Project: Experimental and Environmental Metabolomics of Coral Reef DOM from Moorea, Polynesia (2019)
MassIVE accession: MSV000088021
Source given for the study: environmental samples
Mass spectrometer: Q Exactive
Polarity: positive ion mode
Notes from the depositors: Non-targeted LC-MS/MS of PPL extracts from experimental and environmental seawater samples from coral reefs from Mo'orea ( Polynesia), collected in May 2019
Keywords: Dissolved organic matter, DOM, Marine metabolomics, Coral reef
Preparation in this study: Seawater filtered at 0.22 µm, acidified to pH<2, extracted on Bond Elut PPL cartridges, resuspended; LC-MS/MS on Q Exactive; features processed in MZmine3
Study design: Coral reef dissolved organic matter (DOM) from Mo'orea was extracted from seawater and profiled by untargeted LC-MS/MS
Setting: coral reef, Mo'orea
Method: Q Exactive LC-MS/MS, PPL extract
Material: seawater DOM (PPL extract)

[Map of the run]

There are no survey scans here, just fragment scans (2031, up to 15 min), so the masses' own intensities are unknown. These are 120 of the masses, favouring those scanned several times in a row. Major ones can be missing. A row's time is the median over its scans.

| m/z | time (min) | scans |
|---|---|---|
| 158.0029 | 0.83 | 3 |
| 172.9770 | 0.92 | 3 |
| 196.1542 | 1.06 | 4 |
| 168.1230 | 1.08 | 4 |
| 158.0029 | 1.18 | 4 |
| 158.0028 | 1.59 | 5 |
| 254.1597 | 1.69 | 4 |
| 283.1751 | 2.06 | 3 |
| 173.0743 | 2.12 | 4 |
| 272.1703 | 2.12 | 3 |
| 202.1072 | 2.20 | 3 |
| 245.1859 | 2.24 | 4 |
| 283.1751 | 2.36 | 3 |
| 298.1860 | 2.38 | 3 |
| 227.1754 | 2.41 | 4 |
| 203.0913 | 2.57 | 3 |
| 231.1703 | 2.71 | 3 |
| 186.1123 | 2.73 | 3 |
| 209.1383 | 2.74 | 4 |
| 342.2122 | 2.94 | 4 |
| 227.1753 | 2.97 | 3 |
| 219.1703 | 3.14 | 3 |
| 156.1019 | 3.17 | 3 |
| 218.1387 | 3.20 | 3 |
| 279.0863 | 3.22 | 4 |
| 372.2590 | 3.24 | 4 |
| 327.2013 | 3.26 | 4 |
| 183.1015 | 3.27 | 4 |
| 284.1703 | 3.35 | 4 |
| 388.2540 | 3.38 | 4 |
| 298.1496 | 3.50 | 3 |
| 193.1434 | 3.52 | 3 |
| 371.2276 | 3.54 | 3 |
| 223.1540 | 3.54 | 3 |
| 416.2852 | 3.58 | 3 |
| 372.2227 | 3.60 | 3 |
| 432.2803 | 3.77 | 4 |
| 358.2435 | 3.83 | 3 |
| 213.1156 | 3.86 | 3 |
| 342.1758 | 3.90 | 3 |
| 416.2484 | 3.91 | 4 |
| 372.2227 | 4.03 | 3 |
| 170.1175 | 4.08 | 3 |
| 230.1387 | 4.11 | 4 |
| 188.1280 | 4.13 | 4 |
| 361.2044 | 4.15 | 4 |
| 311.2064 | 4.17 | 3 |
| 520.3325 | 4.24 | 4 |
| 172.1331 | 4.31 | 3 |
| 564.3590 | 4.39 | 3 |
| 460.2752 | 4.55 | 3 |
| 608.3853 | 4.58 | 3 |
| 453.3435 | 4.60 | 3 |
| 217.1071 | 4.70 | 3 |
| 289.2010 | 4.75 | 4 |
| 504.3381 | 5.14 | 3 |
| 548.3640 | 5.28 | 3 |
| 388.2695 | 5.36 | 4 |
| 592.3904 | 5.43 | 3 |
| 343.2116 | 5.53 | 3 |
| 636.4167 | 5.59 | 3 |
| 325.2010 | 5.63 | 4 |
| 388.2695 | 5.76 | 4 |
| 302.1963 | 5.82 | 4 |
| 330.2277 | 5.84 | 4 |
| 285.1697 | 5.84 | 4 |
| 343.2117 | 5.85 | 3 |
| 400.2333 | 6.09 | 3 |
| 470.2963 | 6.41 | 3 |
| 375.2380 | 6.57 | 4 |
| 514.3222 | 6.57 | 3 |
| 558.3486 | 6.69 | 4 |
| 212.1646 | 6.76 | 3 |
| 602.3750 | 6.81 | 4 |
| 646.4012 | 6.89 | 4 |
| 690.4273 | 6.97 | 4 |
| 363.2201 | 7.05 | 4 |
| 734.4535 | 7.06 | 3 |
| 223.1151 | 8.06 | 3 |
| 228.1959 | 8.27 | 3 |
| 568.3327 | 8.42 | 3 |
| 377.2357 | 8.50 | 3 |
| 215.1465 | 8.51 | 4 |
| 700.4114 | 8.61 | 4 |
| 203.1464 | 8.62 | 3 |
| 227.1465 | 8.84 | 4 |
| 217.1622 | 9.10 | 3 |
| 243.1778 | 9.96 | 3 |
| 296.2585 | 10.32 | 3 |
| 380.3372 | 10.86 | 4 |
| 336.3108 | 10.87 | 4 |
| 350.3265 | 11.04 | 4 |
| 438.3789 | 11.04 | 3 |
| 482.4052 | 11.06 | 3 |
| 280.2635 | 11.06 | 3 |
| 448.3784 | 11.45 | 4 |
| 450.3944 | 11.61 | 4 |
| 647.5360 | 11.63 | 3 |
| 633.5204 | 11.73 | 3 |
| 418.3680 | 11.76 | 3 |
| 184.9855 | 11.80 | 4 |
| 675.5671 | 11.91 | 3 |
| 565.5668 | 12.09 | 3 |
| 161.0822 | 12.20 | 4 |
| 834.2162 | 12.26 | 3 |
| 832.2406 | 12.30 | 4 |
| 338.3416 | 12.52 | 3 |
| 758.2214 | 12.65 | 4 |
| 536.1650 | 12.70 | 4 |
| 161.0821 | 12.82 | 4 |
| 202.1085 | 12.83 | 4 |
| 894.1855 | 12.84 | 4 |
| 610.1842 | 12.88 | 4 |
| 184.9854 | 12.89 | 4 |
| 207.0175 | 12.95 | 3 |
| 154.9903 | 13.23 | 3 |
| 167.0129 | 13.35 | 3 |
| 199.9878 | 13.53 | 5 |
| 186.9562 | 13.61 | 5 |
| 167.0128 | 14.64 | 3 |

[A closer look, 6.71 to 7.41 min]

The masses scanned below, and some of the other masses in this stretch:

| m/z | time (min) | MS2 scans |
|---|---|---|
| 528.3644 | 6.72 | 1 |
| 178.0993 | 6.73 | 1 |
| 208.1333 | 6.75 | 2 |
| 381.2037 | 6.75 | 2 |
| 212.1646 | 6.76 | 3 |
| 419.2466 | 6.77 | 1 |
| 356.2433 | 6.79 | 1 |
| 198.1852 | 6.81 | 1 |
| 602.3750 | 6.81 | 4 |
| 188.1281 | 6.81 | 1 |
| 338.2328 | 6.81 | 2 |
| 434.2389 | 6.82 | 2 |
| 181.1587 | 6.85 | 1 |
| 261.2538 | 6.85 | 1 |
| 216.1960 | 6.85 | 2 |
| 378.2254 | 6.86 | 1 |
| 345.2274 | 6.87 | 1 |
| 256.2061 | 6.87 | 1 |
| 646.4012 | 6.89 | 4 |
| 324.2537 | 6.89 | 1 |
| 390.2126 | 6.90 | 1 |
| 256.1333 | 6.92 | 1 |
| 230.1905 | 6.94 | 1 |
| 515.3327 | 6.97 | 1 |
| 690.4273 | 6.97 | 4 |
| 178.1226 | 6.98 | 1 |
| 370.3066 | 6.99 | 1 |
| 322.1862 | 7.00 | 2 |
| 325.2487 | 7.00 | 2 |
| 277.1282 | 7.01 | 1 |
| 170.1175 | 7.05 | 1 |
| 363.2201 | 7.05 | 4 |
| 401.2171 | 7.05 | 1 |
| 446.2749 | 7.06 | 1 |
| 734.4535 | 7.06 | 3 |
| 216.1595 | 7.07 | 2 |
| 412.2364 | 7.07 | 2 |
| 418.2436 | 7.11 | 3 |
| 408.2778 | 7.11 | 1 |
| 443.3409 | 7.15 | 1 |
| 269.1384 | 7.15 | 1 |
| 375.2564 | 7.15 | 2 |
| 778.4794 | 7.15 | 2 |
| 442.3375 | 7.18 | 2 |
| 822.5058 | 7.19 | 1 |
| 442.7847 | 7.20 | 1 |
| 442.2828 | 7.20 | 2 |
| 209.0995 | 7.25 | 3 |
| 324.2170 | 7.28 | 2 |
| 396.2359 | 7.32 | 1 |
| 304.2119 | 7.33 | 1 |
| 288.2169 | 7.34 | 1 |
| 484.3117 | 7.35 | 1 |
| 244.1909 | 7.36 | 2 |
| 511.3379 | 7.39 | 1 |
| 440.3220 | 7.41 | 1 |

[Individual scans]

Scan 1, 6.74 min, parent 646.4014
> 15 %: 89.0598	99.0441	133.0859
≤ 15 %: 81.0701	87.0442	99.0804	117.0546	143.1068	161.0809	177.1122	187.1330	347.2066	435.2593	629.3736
C29H60NO14+; most likely C29H56O14 as [M+NH4]+. No structure assigned. Estimated probability 0.99.
Assigned peaks:
- 81.0701 = C6H9+
- 87.0442 = C4H7O2+
- 89.0598 = C4H9O2+
- 99.0441 = C5H7O2+
- 99.0804 = C6H11O+
- 117.0546 = C5H9O3+
- 133.0859 = C6H13O3+
- 143.1068 = C8H15O2+
- 161.0809 = C7H13O4+
- 177.1122 = C8H17O4+
- 629.3736 = C29H57O14+ loss of NH3
Possible structures for C29H56O14 [M+NH4]+ (probability):
- C#CCOCCOCCOCCOCCOCCOCCOCCOCCOCCOCCOCCOCCOCCO, p=21%
- something else, p=79%

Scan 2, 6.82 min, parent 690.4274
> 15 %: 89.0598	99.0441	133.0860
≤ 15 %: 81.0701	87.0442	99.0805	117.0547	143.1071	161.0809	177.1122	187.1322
C31H64NO15+; most likely C31H60O15 as [M+NH4]+. No structure assigned. Estimated probability 0.99. Class: Organooxygen compounds.
Assigned peaks:
- 81.0701 = C6H9+
- 87.0442 = C4H7O2+
- 89.0598 = C4H9O2+
- 99.0441 = C5H7O2+
- 99.0805 = C6H11O+
- 117.0547 = C5H9O3+
- 133.0860 = C6H13O3+
- 161.0809 = C7H13O4+
- 177.1122 = C8H17O4+
Possible structures for C31H60O15 [M+NH4]+ (probability):
- C#CCOCCOCCOCCOCCOCCOCCOCCOCCOCCOCCOCCOCCOCCOCCO, p=19%
- C=CC(=O)OCCOCCOCCOCCOCCOCCOCCOCCOCCOCCOCCOCCOCCOCC, p=6%
- something else, p=75%

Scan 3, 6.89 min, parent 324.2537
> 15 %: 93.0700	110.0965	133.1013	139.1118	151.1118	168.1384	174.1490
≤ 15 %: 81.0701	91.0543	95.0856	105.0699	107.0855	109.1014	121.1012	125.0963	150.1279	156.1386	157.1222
The ion is C19H34NO3+. Estimated probability 1.00.
Assigned peaks:
- 81.0701 = C6H9+
- 91.0543 = C7H7+
- 93.0700 = C7H9+
- 105.0699 = C8H9+
- 110.0965 = C7H12N+
- 121.1012 = C9H13+
- 125.0963 = C8H13O+ loss of C11H21NO2
- 133.1013 = C10H13+ loss of C9H21NO3
- 139.1118 = C9H15O+ loss of C10H19NO2
- 150.1279 = C10H16N+ loss of C9H18O3
- 151.1118 = C10H15O+ loss of C9H19NO2
- 156.1386 = C9H18NO+ loss of C10H16O2
- 157.1222 = C9H17O2+ loss of C10H17NO
- 168.1384 = C10H18NO+ loss of C9H16O2
- 174.1490 = C9H20NO2+ loss of C10H14O

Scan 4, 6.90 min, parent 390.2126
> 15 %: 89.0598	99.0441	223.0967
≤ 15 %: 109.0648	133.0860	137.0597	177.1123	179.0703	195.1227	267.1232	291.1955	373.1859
C18H32NO8+; most likely C18H28O8 as [M+NH4]+. No structure assigned. A better scan would help confirm this. Estimated probability 0.88.
Assigned peaks:
- 89.0598 = C4H9O2+
- 99.0441 = C5H7O2+
- 133.0860 = C6H13O3+
- 137.0597 = C8H9O2+
- 179.0703 = C10H11O3+
- 195.1227 = C8H19O5+ loss of C10H13NO3

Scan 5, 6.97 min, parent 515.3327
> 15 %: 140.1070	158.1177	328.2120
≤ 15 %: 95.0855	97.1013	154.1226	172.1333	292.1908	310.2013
Best ion formula, uncertain: C26H47N2O8+. Estimated probability 0.65.
Assigned peaks:
- 95.0855 = C7H11+
- 140.1070 = C8H14NO+
- 154.1226 = C9H16NO+
- 158.1177 = C8H16NO2+
- 292.1908 = C17H26NO3+
- 310.2013 = C17H28NO4+
- 328.2120 = C17H30NO5+ loss of C9H17NO3

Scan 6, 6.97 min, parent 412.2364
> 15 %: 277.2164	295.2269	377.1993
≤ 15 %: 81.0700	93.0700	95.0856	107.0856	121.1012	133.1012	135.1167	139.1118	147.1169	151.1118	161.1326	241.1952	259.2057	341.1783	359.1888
C18H38NO7S+; most likely C18H34O7S as [M+NH4]+. No structure assigned. Much of the strong signal is not assigned to this ion.

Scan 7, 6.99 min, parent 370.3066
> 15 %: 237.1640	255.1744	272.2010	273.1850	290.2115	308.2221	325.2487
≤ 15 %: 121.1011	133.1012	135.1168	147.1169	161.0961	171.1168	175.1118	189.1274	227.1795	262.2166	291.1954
Mass differences fit C2H7N to 325.2487. By mass alone: 147.1169 C11H15+, 135.1168 C10H15+, 133.1012 C10H13+, 121.1011 C9H13+.

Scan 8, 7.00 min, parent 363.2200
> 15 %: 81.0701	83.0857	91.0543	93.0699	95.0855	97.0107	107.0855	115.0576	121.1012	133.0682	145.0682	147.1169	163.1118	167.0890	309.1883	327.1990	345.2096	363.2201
Best ion formula, uncertain: C18H35O5S+. Estimated probability 0.59.
Assigned peaks:
- 81.0701 = C6H9+
- 83.0857 = C6H11+
- 91.0543 = C7H7+
- 93.0699 = C7H9+
- 95.0855 = C7H11+
- 97.0107 = C5H5S+
- 107.0855 = C8H11+
- 115.0576 = C6H11S+
- 121.1012 = C9H13+
- 133.0682 = C6H13OS+
- 145.0682 = C7H13OS+
- 147.1169 = C11H15+
- 163.1118 = C11H15O+
- 167.0890 = C10H15S+
- 309.1883 = C18H29O2S+ loss of 3 H2O
- 327.1990 = C18H31O3S+ loss of 2 H2O
- 345.2096 = C18H33O4S+ loss of H2O
- 363.2201 = C18H35O5S+ precursor

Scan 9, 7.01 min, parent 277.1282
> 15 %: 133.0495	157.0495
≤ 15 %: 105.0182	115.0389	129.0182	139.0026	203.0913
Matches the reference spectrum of Triethyl citrate. Formula C12H20O7, ion [M+H]+, structure CCOC(=O)CC(O)(CC(=O)OCC)C(=O)OCC.
Assigned peaks:
- 105.0182 = C3H5O4+ loss of C9H16O3
- 115.0389 = C5H7O3+ loss of C7H14O4
- 129.0182 = C5H5O4+ loss of C7H16O3
- 133.0495 = C5H9O4+ loss of C7H12O3
- 157.0495 = C7H9O4+ loss of C5H12O3
- 203.0913 = C9H15O5+ loss of C3H6O2

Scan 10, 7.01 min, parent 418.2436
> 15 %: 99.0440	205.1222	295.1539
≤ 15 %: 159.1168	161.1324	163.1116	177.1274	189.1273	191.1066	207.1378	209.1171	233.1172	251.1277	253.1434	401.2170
The ion is C20H36NO8+. Much of the strong signal is not assigned to this ion.

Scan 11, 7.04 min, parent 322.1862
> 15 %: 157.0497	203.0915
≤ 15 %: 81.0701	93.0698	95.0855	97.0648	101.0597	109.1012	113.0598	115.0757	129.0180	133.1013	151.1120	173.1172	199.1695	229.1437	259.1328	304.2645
C14H28NO7+; most likely C14H24O7 as [M+NH4]+. No structure assigned. Estimated probability 0.86.
Assigned peaks:
- 81.0701 = C6H9+
- 93.0698 = C7H9+
- 95.0855 = C7H11+
- 97.0648 = C6H9O+
- 101.0597 = C5H9O2+
- 109.1012 = C8H13+
- 113.0598 = C6H9O2+
- 115.0757 = C6H11O2+
- 129.0180 = C5H5O4+
- 133.1013 = C10H13+
- 151.1120 = C10H15O+
- 157.0497 = C7H9O4+
- 173.1172 = C9H17O3+ loss of C5H11NO4
- 199.1695 = C12H23O2+ loss of C2H5NO5
- 203.0915 = C9H15O5+ loss of C5H13NO2
- 229.1437 = C12H21O4+ loss of C2H7NO3

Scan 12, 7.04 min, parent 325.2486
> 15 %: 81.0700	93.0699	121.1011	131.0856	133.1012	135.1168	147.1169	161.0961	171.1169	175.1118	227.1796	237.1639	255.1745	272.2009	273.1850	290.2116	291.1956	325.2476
C18H33N2O3+; most likely C18H32N2O3 as [M+H]+. No structure assigned. A better scan would help confirm this. Estimated probability 0.84.
Assigned peaks:
- 81.0700 = C6H9+
- 93.0699 = C7H9+
- 121.1011 = C9H13+
- 131.0856 = C10H11+
- 133.1012 = C10H13+ loss of C8H20N2O3
- 135.1168 = C10H15+ loss of C8H18N2O3
- 147.1169 = C11H15+ loss of C7H18N2O3
- 161.0961 = C11H13O+
- 171.1169 = C13H15+
- 175.1118 = C12H15O+
- 227.1796 = C17H23+
- 272.2009 = C18H26NO+ loss of 2 H2O + NH3
- 290.2116 = C18H28NO2+ loss of H2O + NH3
- 325.2476 = C18H33N2O3+ precursor

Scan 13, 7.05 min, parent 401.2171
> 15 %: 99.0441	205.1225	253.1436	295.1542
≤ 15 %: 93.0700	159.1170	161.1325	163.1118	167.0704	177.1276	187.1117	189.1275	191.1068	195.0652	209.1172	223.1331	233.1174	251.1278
Best ion formula, uncertain: C20H33O8+. Estimated probability 0.90.
Assigned peaks:
- 93.0700 = C7H9+
- 99.0441 = C5H7O2+
- 159.1170 = C12H15+
- 161.1325 = C12H17+
- 163.1118 = C11H15O+
- 167.0704 = C9H11O3+
- 177.1276 = C12H17O+
- 187.1117 = C13H15O+
- 189.1275 = C13H17O+
- 191.1068 = C12H15O2+
- 195.0652 = C10H11O4+
- 205.1225 = C13H17O2+ loss of C7H16O6
- 209.1172 = C12H17O3+ loss of C8H16O5
- 223.1331 = C13H19O3+ loss of C7H14O5
- 251.1278 = C14H19O4+ loss of C6H14O4
- 253.1436 = C14H21O4+ loss of C6H12O4
- 295.1542 = C16H23O5+ loss of C4H10O3

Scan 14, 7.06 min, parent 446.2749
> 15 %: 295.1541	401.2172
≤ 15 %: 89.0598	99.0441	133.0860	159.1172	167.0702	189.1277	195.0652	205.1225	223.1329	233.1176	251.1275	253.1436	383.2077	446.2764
Best ion formula, uncertain: C22H40NO8+. A better scan would help confirm this. Much of the strong signal is not assigned to this ion.

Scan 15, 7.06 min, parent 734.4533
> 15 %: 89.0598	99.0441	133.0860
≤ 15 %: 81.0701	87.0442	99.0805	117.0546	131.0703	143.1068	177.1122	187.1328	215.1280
C33H68NO16+; most likely C33H64O16 as [M+NH4]+. No structure assigned. Estimated probability 0.97.
Assigned peaks:
- 81.0701 = C6H9+
- 87.0442 = C4H7O2+
- 89.0598 = C4H9O2+
- 99.0441 = C5H7O2+
- 99.0805 = C6H11O+
- 117.0546 = C5H9O3+
- 133.0860 = C6H13O3+
- 143.1068 = C8H15O2+
- 177.1122 = C8H17O4+
- 215.1280 = C11H19O4+

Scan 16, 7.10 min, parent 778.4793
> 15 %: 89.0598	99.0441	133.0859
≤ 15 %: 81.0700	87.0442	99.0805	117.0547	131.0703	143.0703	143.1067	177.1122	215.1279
C35H72NO17+; most likely C35H68O17 as [M+NH4]+. No structure assigned. Estimated probability 0.99.
Assigned peaks:
- 81.0700 = C6H9+
- 87.0442 = C4H7O2+
- 89.0598 = C4H9O2+
- 99.0441 = C5H7O2+
- 99.0805 = C6H11O+
- 117.0547 = C5H9O3+
- 133.0859 = C6H13O3+
- 143.1067 = C8H15O2+
- 177.1122 = C8H17O4+
- 215.1279 = C11H19O4+
Possible structures for C35H68O17 [M+NH4]+ (probability):
- C#CCOCCOCCOCCOCCOCCOCCOCCOCCOCCOCCOCCOCCOCCOCCOCCOCCO, p=16%
- something else, p=84%

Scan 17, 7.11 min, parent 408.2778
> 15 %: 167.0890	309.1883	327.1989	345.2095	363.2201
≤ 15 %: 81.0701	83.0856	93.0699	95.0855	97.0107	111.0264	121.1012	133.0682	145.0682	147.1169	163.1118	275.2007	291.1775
Best ion formula, uncertain: C20H42NO5S+. Estimated probability 0.58.
Assigned peaks:
- 81.0701 = C6H9+
- 83.0856 = C6H11+
- 93.0699 = C7H9+
- 95.0855 = C7H11+
- 97.0107 = C5H5S+
- 111.0264 = C6H7S+
- 121.1012 = C9H13+
- 133.0682 = C6H13OS+
- 145.0682 = C7H13OS+
- 147.1169 = C11H15+
- 163.1118 = C11H15O+
- 167.0890 = C10H15S+
- 275.2007 = C18H27O2+
- 291.1775 = C18H27OS+
- 309.1883 = C18H29O2S+
- 327.1989 = C18H31O3S+
- 345.2095 = C18H33O4S+
- 363.2201 = C18H35O5S+ loss of C2H7N

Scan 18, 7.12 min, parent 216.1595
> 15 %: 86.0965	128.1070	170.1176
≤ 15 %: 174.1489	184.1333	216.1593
Ethyl 3-(N-butylacetamido)propionate, CCCCN(CCC(=O)OCC)C(C)=O; C11H21NO3, [M+H]+. No standard was run. Estimated probability 0.96.
Assigned peaks:
- 86.0965 = C5H12N+ loss of C6H10O3
- 128.1070 = C7H14NO+ loss of C4H8O2
- 170.1176 = C9H16NO2+ loss of C2H6O
- 174.1489 = C9H20NO2+ loss of C2H2O
- 216.1593 = C11H22NO3+ precursor
Possible structures for C11H21NO3 [M+H]+ (probability):
- Ethyl 3-(N-butylacetamido)propionate, CCCCN(CCC(=O)OCC)C(C)=O, p=96%
- something else, p=4%

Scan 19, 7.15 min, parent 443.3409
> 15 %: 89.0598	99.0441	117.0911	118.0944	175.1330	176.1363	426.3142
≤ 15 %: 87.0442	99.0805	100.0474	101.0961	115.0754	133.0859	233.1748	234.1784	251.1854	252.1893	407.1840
[M+NH4]+ of C21H44O8; a weak lead is PPG (7), CC(O)COC(C)COC(C)COC(C)COC(C)COC(C)COC(C)CO or something close to it. What was isolated is the M+1 isotope of that ion. Estimated probability 0.51.

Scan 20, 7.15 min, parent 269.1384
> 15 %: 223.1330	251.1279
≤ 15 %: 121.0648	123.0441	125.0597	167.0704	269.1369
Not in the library, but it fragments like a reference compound (CC(C(=O)O)=C1CCC2(C)CCC(O)C(C)C2C1=O) offset by +1.9793 = +O -CH2. Ion C14H21O5+, neutral C14H20O5. Treat the relationship as a lead only.
Assigned peaks:
- 121.0648 = C8H9O+ loss of C6H12O4
- 123.0441 = C7H7O2+ loss of C7H14O3
- 125.0597 = C7H9O2+ loss of C7H12O3
- 223.1330 = C13H19O3+ loss of CH2O2
- 251.1279 = C14H19O4+ loss of H2O
- 269.1369 = C14H21O5+ precursor

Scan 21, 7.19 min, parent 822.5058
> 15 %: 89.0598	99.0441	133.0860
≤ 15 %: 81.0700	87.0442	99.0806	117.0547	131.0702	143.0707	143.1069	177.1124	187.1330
C37H76NO18+; most likely C37H72O18 as [M+NH4]+. No structure assigned. Estimated probability 0.90.
Assigned peaks:
- 81.0700 = C6H9+
- 87.0442 = C4H7O2+
- 89.0598 = C4H9O2+
- 99.0441 = C5H7O2+
- 99.0806 = C6H11O+
- 117.0547 = C5H9O3+
- 133.0860 = C6H13O3+
- 143.1069 = C8H15O2+
- 177.1124 = C8H17O4+

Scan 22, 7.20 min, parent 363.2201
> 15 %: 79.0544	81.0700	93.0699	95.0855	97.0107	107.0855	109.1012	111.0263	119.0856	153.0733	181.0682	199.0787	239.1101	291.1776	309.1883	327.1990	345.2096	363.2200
Best ion formula, uncertain: C18H35O5S+. This spectrum alone may not be enough to confirm it. Estimated probability 0.62.
Assigned peaks:
- 79.0544 = C6H7+
- 81.0700 = C6H9+
- 93.0699 = C7H9+
- 95.0855 = C7H11+
- 97.0107 = C5H5S+
- 107.0855 = C8H11+
- 109.1012 = C8H13+
- 111.0263 = C6H7S+
- 119.0856 = C9H11+
- 153.0733 = C9H13S+
- 181.0682 = C10H13OS+
- 199.0787 = C10H15O2S+
- 291.1776 = C18H27OS+
- 309.1883 = C18H29O2S+ loss of 3 H2O
- 327.1990 = C18H31O3S+ loss of 2 H2O
- 345.2096 = C18H33O4S+ loss of H2O
- 363.2200 = C18H35O5S+ precursor

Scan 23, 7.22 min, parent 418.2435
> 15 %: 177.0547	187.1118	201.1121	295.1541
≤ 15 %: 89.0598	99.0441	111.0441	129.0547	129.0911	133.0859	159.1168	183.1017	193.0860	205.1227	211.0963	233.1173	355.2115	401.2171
Best ion formula, uncertain: C20H36NO8+. Estimated probability 0.56.
Assigned peaks:
- 89.0598 = C4H9O2+
- 99.0441 = C5H7O2+
- 111.0441 = C6H7O2+
- 129.0547 = C6H9O3+
- 129.0911 = C7H13O2+
- 133.0859 = C6H13O3+
- 159.1168 = C12H15+
- 177.0547 = C10H9O3+
- 183.1017 = C10H15O3+
- 187.1118 = C13H15O+
- 193.0860 = C11H13O3+
- 201.1121 = C10H17O4+
- 205.1227 = C13H17O2+
- 211.0963 = C11H15O4+
- 355.2115 = C19H31O6+ loss of CH5NO2
- 401.2171 = C20H33O8+ loss of NH3

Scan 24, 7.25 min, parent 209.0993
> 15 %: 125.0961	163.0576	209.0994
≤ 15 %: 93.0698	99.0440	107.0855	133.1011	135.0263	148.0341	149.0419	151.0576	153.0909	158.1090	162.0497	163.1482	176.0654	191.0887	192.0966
The ion is C12H17OS+. Estimated probability 0.93.
Assigned peaks:
- 93.0698 = C7H9+ loss of C5H8OS
- 107.0855 = C8H11+ loss of C4H6OS
- 125.0961 = C8H13O+ loss of C4H4S
- 133.1011 = C10H13+ loss of C2H4OS
- 135.0263 = C8H7S+ loss of C4H10O
- 149.0419 = C9H9S+ loss of C3H8O
- 151.0576 = C9H11S+ loss of C3H6O
- 158.1090 = C12H14+•
- 162.0497 = C10H10S+•
- 163.0576 = C10H11S+ loss of C2H6O
- 176.0654 = C11H12S+•
- 191.0887 = C12H15S+ loss of H2O
- 192.0966 = C12H16S+•
- 209.0994 = C12H17OS+ precursor

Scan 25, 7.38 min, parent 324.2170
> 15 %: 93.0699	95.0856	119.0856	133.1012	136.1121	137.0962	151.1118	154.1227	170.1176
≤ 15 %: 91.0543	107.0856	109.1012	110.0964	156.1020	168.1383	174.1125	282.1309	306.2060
The ion is C18H30NO4+. Estimated probability 0.98.
Assigned peaks:
- 91.0543 = C7H7+
- 93.0699 = C7H9+
- 95.0856 = C7H11+
- 107.0856 = C8H11+
- 109.1012 = C8H13+
- 110.0964 = C7H12N+
- 119.0856 = C9H11+
- 133.1012 = C10H13+ loss of C8H17NO4
- 136.1121 = C9H14N+ loss of C9H16O4
- 137.0962 = C9H13O+ loss of C9H17NO3
- 151.1118 = C10H15O+ loss of C8H15NO3
- 154.1227 = C9H16NO+ loss of C9H14O3
- 156.1020 = C8H14NO2+ loss of C10H16O2
- 168.1383 = C10H18NO+ loss of C8H12O3
- 170.1176 = C9H16NO2+ loss of C9H14O2
- 174.1125 = C8H16NO3+ loss of C10H14O
- 306.2060 = C18H28NO3+ loss of H2O

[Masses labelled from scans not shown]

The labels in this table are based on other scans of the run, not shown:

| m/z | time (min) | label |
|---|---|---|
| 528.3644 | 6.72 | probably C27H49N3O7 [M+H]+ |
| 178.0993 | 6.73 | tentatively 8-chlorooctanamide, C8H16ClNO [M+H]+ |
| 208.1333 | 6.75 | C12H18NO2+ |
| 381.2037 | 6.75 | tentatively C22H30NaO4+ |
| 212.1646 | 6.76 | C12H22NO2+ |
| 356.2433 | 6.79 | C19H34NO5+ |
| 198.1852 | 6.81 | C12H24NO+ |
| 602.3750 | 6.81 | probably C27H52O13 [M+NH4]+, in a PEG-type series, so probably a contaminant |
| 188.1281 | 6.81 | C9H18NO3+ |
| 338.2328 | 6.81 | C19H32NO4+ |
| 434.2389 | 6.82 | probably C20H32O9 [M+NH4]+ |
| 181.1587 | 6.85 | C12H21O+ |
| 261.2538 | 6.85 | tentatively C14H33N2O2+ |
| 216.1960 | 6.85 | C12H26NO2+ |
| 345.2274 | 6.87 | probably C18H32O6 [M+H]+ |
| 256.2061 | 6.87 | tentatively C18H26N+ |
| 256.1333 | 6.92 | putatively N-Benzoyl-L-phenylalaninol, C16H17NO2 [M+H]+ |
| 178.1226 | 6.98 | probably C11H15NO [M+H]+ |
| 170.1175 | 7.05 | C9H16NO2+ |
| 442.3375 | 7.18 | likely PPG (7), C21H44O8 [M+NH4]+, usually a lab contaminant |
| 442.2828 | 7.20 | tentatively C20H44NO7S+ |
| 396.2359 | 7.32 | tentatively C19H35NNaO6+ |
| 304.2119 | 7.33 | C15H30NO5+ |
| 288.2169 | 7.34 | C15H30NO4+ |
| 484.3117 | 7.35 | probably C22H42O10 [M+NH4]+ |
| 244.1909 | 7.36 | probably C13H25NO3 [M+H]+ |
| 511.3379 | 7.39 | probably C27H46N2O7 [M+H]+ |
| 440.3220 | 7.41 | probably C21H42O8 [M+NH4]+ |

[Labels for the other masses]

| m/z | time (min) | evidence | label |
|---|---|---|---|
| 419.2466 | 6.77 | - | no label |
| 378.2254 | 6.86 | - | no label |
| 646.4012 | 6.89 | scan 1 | probably C29H56O14 [M+NH4]+, in a PEG-type series, so probably a contaminant |
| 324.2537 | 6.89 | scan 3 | C19H34NO3+ |
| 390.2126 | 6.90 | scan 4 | probably C18H28O8 [M+NH4]+ |
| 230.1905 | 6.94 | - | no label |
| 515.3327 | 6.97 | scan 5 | tentatively C26H47N2O8+ |
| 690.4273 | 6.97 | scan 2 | probably C31H60O15 [M+NH4]+, in a PEG-type series, so probably a contaminant |
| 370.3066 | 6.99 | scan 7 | no label |
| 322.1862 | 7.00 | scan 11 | probably C14H24O7 [M+NH4]+ |
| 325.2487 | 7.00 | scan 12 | probably C18H32N2O3 [M+H]+ |
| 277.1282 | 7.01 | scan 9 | putatively Triethyl citrate, C12H20O7 [M+H]+, usually a lab contaminant |
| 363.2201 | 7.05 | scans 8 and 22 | tentatively C18H35O5S+ |
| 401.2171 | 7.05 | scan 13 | tentatively C20H33O8+ |
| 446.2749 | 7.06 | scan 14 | tentatively C22H40NO8+ (the spectrum may be mixed) |
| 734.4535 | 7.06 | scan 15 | probably C33H64O16 [M+NH4]+, in a PEG-type series, so probably a contaminant |
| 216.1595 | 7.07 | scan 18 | Ethyl 3-(N-butylacetamido)propionate, C11H21NO3 [M+H]+ |
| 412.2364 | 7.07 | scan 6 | probably C18H34O7S [M+NH4]+ (the spectrum may be mixed) |
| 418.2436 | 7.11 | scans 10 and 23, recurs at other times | probably C20H36NO8+ (the spectrum may be mixed) (perhaps background, or a peak's tail) |
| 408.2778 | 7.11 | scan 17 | tentatively C20H42NO5S+ |
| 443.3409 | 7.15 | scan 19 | perhaps an isotope peak of C21H48NO8+ |
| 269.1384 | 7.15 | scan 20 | C14H21O5+ |
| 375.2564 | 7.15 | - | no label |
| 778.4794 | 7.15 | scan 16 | probably C35H68O17 [M+NH4]+, in a PEG-type series, so probably a contaminant |
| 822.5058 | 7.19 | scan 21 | probably C37H72O18 [M+NH4]+, in a PEG-type series, so probably a contaminant |
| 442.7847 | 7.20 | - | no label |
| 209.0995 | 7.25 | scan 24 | C12H17OS+ |
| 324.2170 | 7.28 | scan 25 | C18H30NO4+ |